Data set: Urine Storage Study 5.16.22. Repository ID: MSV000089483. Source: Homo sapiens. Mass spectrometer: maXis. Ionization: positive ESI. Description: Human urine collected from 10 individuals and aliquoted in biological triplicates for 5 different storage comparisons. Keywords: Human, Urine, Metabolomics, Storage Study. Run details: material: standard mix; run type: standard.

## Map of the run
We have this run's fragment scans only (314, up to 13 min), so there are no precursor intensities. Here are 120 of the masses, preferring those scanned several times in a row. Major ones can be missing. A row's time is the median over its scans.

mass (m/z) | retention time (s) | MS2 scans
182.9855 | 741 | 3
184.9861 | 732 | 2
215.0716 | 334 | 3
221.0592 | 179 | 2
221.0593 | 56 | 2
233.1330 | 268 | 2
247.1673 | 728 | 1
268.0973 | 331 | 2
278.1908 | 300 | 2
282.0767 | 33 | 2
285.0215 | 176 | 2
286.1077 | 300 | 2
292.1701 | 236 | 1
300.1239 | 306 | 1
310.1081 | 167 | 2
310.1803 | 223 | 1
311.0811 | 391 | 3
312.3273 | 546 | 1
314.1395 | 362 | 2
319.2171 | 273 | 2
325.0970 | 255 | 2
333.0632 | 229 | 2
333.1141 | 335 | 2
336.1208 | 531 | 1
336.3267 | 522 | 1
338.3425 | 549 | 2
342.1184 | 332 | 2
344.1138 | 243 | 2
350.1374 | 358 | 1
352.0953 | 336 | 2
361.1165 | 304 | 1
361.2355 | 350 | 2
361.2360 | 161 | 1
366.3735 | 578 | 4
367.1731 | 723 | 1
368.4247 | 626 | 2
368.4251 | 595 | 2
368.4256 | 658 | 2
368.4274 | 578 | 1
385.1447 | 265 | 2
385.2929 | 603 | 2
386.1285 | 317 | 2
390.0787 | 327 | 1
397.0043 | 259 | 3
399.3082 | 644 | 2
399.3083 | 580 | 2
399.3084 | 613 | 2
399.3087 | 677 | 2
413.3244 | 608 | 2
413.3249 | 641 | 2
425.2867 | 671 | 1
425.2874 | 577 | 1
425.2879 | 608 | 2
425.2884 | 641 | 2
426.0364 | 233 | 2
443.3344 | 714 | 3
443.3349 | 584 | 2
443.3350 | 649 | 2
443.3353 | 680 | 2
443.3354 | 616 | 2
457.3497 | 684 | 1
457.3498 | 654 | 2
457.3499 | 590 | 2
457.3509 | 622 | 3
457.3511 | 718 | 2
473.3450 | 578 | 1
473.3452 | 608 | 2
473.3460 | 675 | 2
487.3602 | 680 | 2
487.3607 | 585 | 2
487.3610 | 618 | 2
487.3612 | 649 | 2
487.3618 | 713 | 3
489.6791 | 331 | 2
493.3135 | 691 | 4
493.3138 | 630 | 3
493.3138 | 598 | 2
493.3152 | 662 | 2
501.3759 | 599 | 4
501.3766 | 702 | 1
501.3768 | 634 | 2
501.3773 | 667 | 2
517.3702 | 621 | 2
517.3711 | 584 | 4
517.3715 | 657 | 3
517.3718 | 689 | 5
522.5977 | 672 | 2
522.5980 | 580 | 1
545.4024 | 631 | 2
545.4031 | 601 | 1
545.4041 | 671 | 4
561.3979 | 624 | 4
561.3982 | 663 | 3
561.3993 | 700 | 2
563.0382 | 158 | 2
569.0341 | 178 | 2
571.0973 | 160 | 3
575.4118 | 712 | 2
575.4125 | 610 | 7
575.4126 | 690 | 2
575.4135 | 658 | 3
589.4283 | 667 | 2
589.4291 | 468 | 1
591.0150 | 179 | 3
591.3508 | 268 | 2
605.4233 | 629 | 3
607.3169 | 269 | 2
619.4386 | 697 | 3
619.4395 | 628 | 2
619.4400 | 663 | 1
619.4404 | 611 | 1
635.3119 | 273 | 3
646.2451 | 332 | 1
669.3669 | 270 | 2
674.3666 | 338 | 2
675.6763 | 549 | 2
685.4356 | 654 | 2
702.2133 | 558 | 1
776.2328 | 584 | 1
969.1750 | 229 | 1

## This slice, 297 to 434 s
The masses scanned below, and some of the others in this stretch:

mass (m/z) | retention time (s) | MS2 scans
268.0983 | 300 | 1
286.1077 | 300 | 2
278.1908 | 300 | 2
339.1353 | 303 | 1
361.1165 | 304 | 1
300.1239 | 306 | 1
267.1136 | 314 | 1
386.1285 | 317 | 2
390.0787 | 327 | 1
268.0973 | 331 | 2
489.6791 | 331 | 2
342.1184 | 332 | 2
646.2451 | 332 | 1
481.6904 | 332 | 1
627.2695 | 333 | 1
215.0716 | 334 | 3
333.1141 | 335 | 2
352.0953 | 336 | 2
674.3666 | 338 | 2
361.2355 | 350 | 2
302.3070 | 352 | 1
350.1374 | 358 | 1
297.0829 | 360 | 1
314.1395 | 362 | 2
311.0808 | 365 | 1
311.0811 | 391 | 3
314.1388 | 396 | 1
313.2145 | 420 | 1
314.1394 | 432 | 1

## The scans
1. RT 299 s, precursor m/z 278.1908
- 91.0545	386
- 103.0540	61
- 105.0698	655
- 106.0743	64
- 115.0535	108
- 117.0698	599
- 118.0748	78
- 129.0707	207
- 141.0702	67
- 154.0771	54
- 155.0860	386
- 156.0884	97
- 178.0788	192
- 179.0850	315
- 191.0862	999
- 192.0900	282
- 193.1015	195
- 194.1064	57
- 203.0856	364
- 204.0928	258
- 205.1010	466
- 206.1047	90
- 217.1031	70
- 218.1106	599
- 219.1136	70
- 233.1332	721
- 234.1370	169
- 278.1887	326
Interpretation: Composition C20H24N+; not identified further. Confidence 0.98. Class: Dibenzocycloheptenes. This scan alone may not settle the call.
Fragment ions: 91.0545 C7H7+; 103.0540 C8H7+; 105.0698 C8H9+; 115.0535 C9H7+; 117.0698 C9H9+; 129.0707 C10H9+; 141.0702 C11H9+; 155.0860 C12H11+; 179.0850 C14H11+ loss of C6H13N; 191.0862 C15H11+ loss of C5H13N; 193.1015 C15H13+ loss of C5H11N; 205.1010 C16H13+ loss of C4H11N; 233.1332 C18H17+ loss of C2H7N; 278.1887 C20H24N+ precursor

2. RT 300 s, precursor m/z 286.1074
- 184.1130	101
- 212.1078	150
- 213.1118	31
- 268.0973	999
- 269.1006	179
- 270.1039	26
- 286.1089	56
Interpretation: [M+H]+ of C16H15NO4, probably Coumarin 343, O=C(O)c1cc2cc3c4c(c2oc1=O)CCCN4CCC3. Confidence 0.82. Class: Coumarins and derivatives.
Ranked candidates for C16H15NO4 [M+H]+: Coumarin 343, O=C(O)c1cc2cc3c4c(c2oc1=O)CCCN4CCC3 82%; not listed 18%
Fragment ions: 184.1130 C13H14N+; 212.1078 C14H14NO+ loss of C2H2O3; 268.0973 C16H14NO3+ loss of H2O; 286.1089 C16H16NO4+ precursor

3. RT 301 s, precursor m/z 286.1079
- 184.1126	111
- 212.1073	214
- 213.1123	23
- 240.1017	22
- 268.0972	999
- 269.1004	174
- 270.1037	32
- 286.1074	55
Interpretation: [M+H]+ of C16H15NO4, probably Coumarin 343, O=C(O)c1cc2cc3c4c(c2oc1=O)CCCN4CCC3. Confidence 0.82. Class: Coumarins and derivatives.
Ranked candidates for C16H15NO4 [M+H]+: Coumarin 343, O=C(O)c1cc2cc3c4c(c2oc1=O)CCCN4CCC3 82%; not listed 18%
Fragment ions: 184.1126 C13H14N+; 212.1073 C14H14NO+ loss of C2H2O3; 268.0972 C16H14NO3+ loss of H2O; 286.1074 C16H16NO4+ precursor

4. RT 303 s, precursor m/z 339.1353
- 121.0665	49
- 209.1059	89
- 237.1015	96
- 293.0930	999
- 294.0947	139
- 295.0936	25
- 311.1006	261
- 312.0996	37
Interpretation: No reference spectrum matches. Formula candidates: C19H19N2O4+, score 0.14. Losses from the precursor: C2H6O to 293.0930.

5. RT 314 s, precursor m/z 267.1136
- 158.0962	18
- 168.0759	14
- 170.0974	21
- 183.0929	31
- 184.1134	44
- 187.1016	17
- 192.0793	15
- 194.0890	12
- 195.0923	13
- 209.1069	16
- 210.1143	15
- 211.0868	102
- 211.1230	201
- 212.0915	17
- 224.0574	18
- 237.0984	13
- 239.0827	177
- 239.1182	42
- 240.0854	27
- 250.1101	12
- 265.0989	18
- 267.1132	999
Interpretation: [M+H]+ of C16H14N2O2; best candidate, uncertain: N#Cc1cc2cc3c4c(c2oc1=O)CCCN4CCC3. Confidence 0.63.
Ranked candidates for C16H14N2O2 [M+H]+: N#Cc1cc2cc3c4c(c2oc1=O)CCCN4CCC3 63%; not listed 37%
Fragment ions: 158.0962 C11H12N+; 170.0974 C12H12N+ loss of C4H3NO2; 192.0793 C14H10N+ loss of C2H5NO2; 195.0923 C13H11N2+ loss of C3H4O2; 209.1069 C14H13N2+ loss of C2H2O2; 211.0868 C13H11N2O+ loss of C3H4O; 211.1230 C14H15N2+ loss of C2O2; 239.0827 C14H11N2O2+ loss of C2H4; 239.1182 C15H15N2O+ loss of CO; 267.1132 C16H15N2O2+ precursor

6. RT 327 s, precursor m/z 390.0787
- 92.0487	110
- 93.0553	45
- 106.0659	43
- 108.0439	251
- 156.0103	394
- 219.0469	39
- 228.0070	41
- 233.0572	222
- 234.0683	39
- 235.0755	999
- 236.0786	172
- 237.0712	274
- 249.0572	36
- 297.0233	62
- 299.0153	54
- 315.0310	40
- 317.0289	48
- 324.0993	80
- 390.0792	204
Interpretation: Best ion formula, uncertain: C17H17ClN5O2S+. Confidence 0.62.
Fragment ions: 92.0487 C6H6N+; 106.0659 C7H8N+; 108.0439 C6H6NO+; 297.0233 C16H10ClN2S+ loss of CH7N3O2; 299.0153 C14H8ClN4S+ loss of C3H9NO2; 324.0993 C17H15ClN5+ loss of H2O2S; 390.0792 C17H17ClN5O2S+ precursor

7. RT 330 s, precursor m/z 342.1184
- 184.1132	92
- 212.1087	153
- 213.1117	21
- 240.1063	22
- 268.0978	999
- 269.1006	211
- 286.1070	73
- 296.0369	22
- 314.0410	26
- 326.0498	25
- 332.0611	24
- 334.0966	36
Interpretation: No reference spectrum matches. Formula candidates: C16H24NO3S2+, score 0.12.

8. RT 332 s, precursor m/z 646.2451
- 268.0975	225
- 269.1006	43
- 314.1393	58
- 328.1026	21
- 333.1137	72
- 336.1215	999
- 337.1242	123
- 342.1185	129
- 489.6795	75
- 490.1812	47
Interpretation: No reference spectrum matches. Formula candidates: C39H36NO8+, score 0.09.

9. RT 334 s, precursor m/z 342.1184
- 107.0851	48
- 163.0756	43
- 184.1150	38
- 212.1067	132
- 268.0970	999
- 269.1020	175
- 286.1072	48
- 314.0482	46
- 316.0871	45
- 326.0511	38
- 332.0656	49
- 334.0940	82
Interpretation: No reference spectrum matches. Formula candidates: C16H24NO3S2+, score 0.33.

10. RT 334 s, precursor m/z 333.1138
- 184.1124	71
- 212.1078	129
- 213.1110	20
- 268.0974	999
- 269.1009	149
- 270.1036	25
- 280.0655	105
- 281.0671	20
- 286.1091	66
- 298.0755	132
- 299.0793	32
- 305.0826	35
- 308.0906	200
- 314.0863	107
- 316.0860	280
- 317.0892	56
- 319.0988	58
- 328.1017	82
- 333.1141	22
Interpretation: Reads as metal adduct ion. Confidence 0.62.

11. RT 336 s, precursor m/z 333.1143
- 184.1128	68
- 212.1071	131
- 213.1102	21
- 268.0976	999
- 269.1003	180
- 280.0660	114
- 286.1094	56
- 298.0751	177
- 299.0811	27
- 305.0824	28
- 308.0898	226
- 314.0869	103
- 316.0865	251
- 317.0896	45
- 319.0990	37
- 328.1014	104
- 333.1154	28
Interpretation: Reads as metal adduct ion. Confidence 0.62.

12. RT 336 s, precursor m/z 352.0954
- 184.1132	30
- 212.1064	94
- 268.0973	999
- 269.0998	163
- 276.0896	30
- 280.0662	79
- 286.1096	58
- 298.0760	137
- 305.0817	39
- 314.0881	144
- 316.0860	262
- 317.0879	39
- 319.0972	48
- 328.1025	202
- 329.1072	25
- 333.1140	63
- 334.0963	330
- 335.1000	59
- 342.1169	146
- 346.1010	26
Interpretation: [M+K]+ of C18H19NO4, probably Coumarin 314, CCOC(=O)c1cc2cc3c4c(c2oc1=O)CCCN4CCC3. Much of the strong signal is not assigned to this ion.

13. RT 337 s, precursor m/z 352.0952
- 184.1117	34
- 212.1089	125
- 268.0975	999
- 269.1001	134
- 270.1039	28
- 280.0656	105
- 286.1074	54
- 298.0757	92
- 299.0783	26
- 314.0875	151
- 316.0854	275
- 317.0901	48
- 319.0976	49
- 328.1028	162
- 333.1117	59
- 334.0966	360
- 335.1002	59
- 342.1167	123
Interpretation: [M+K]+ of C18H19NO4, probably Coumarin 314, CCOC(=O)c1cc2cc3c4c(c2oc1=O)CCCN4CCC3. Much of the strong signal is not assigned to this ion.

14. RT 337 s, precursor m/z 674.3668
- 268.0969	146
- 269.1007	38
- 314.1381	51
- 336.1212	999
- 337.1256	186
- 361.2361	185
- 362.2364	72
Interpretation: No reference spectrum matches. Formula candidates: C33H57NO11P+, score 0.22.

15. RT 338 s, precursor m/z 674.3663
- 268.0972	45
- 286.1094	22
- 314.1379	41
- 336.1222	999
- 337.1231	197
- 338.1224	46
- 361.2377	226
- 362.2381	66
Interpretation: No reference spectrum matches. Formula candidates: C33H57NO11P+, score 0.22.

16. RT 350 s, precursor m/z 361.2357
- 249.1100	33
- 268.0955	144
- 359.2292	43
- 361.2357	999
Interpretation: Best ion formula, uncertain: C20H34NaO4+. Another ion of the same compound would help confirm this.

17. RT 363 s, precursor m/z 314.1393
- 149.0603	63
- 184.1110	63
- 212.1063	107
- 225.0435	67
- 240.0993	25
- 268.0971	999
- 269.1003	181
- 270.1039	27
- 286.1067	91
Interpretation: [M+H]+ of C18H19NO4, probably Coumarin 314, CCOC(=O)c1cc2cc3c4c(c2oc1=O)CCCN4CCC3. Confidence 0.88. Class: Coumarins and derivatives.
Ranked candidates for C18H19NO4 [M+H]+: Coumarin 314, CCOC(=O)c1cc2cc3c4c(c2oc1=O)CCCN4CCC3 88%; not listed 12%
Fragment ions: 149.0603 C9H9O2+; 184.1110 C13H14N+; 212.1063 C14H14NO+; 268.0971 C16H14NO3+ loss of C2H6O; 286.1067 C16H16NO4+ loss of C2H4

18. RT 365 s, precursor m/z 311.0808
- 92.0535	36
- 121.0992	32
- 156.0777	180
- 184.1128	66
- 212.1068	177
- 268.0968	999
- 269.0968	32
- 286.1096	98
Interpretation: Best ion formula, uncertain: C12H15N4O4S+. Much of the strong signal is not assigned to this ion.

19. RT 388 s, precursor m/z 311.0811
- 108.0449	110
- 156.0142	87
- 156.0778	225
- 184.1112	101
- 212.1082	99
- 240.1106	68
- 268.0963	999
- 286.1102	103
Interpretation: Best ion formula, uncertain: C12H15N4O4S+. Much of the strong signal is not assigned to this ion.

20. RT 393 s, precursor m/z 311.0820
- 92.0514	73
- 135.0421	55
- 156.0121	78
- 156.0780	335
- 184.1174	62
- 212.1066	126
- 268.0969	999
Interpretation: Best ion formula, uncertain: C12H15N4O4S+. Much of the strong signal is not assigned to this ion.

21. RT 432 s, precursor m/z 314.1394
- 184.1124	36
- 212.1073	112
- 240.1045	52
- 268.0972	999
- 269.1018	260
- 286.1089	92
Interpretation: Likely Coumarin 314, CCOC(=O)c1cc2cc3c4c(c2oc1=O)CCCN4CCC3 or a close isomer (C18H19NO4, [M+H]+). Confidence 0.80. Class: Coumarins and derivatives.
Ranked candidates for C18H19NO4 [M+H]+: Coumarin 314, CCOC(=O)c1cc2cc3c4c(c2oc1=O)CCCN4CCC3 45%; not listed 55%
Fragment ions: 212.1073 C14H14NO+; 268.0972 C16H14NO3+ loss of C2H6O; 286.1089 C16H16NO4+ loss of C2H4

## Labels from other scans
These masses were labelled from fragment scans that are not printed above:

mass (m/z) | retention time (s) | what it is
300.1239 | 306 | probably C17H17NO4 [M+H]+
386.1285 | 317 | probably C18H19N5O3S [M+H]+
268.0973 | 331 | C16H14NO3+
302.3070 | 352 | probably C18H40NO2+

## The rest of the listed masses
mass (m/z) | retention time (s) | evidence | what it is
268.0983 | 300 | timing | probably [M+H-H2O]+ of the molecule that gives 286.1077 (likely Coumarin 343), usually a lab contaminant
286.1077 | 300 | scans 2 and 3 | likely Coumarin 343, C16H15NO4 [M+H]+, usually a lab contaminant
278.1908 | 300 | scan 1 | probably C20H24N+
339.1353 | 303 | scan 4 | unknown
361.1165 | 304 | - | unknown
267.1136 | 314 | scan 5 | tentatively N#Cc1cc2cc3c4c(c2oc1=O)CCCN4CCC3, C16H14N2O2 [M+H]+
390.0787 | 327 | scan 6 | tentatively C17H17ClN5O2S+
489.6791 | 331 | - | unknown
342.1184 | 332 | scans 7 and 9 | unknown
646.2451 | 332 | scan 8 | unknown
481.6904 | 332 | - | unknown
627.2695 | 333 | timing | probably [2M+H]+ of the molecule that gives 352.0953 (likely Coumarin 314), usually a lab contaminant
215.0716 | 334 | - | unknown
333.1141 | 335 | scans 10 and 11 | probably a metal adduct ion
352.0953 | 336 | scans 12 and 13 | likely Coumarin 314, C18H19NO4 [M+K]+ (the spectrum may be mixed), usually a lab contaminant
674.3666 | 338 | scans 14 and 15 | unknown
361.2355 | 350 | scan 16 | tentatively C20H34NaO4+
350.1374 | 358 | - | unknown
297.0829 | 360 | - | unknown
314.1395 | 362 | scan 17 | likely Coumarin 314, C18H19NO4 [M+H]+, usually a lab contaminant
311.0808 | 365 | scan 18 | tentatively C12H15N4O4S+ (the spectrum may be mixed)
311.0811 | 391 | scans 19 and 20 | tentatively C12H15N4O4S+ (the spectrum may be mixed)
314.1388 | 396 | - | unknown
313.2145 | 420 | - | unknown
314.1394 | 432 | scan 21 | likely Coumarin 314 or an isomer, C18H19NO4 [M+H]+, usually a lab contaminant

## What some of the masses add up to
- At 300 s, 2 masses probably come from one molecule, likely Coumarin 343 (C16H15NO4), usually a lab contaminant: 286.1077 [M+H]+ and 268.0983 [M+H-H2O]+.
- At 336 s, 2 masses probably come from one molecule, likely Coumarin 314 (C18H19NO4), usually a lab contaminant: 352.0953 [M+K]+ and 627.2695 [2M+H]+.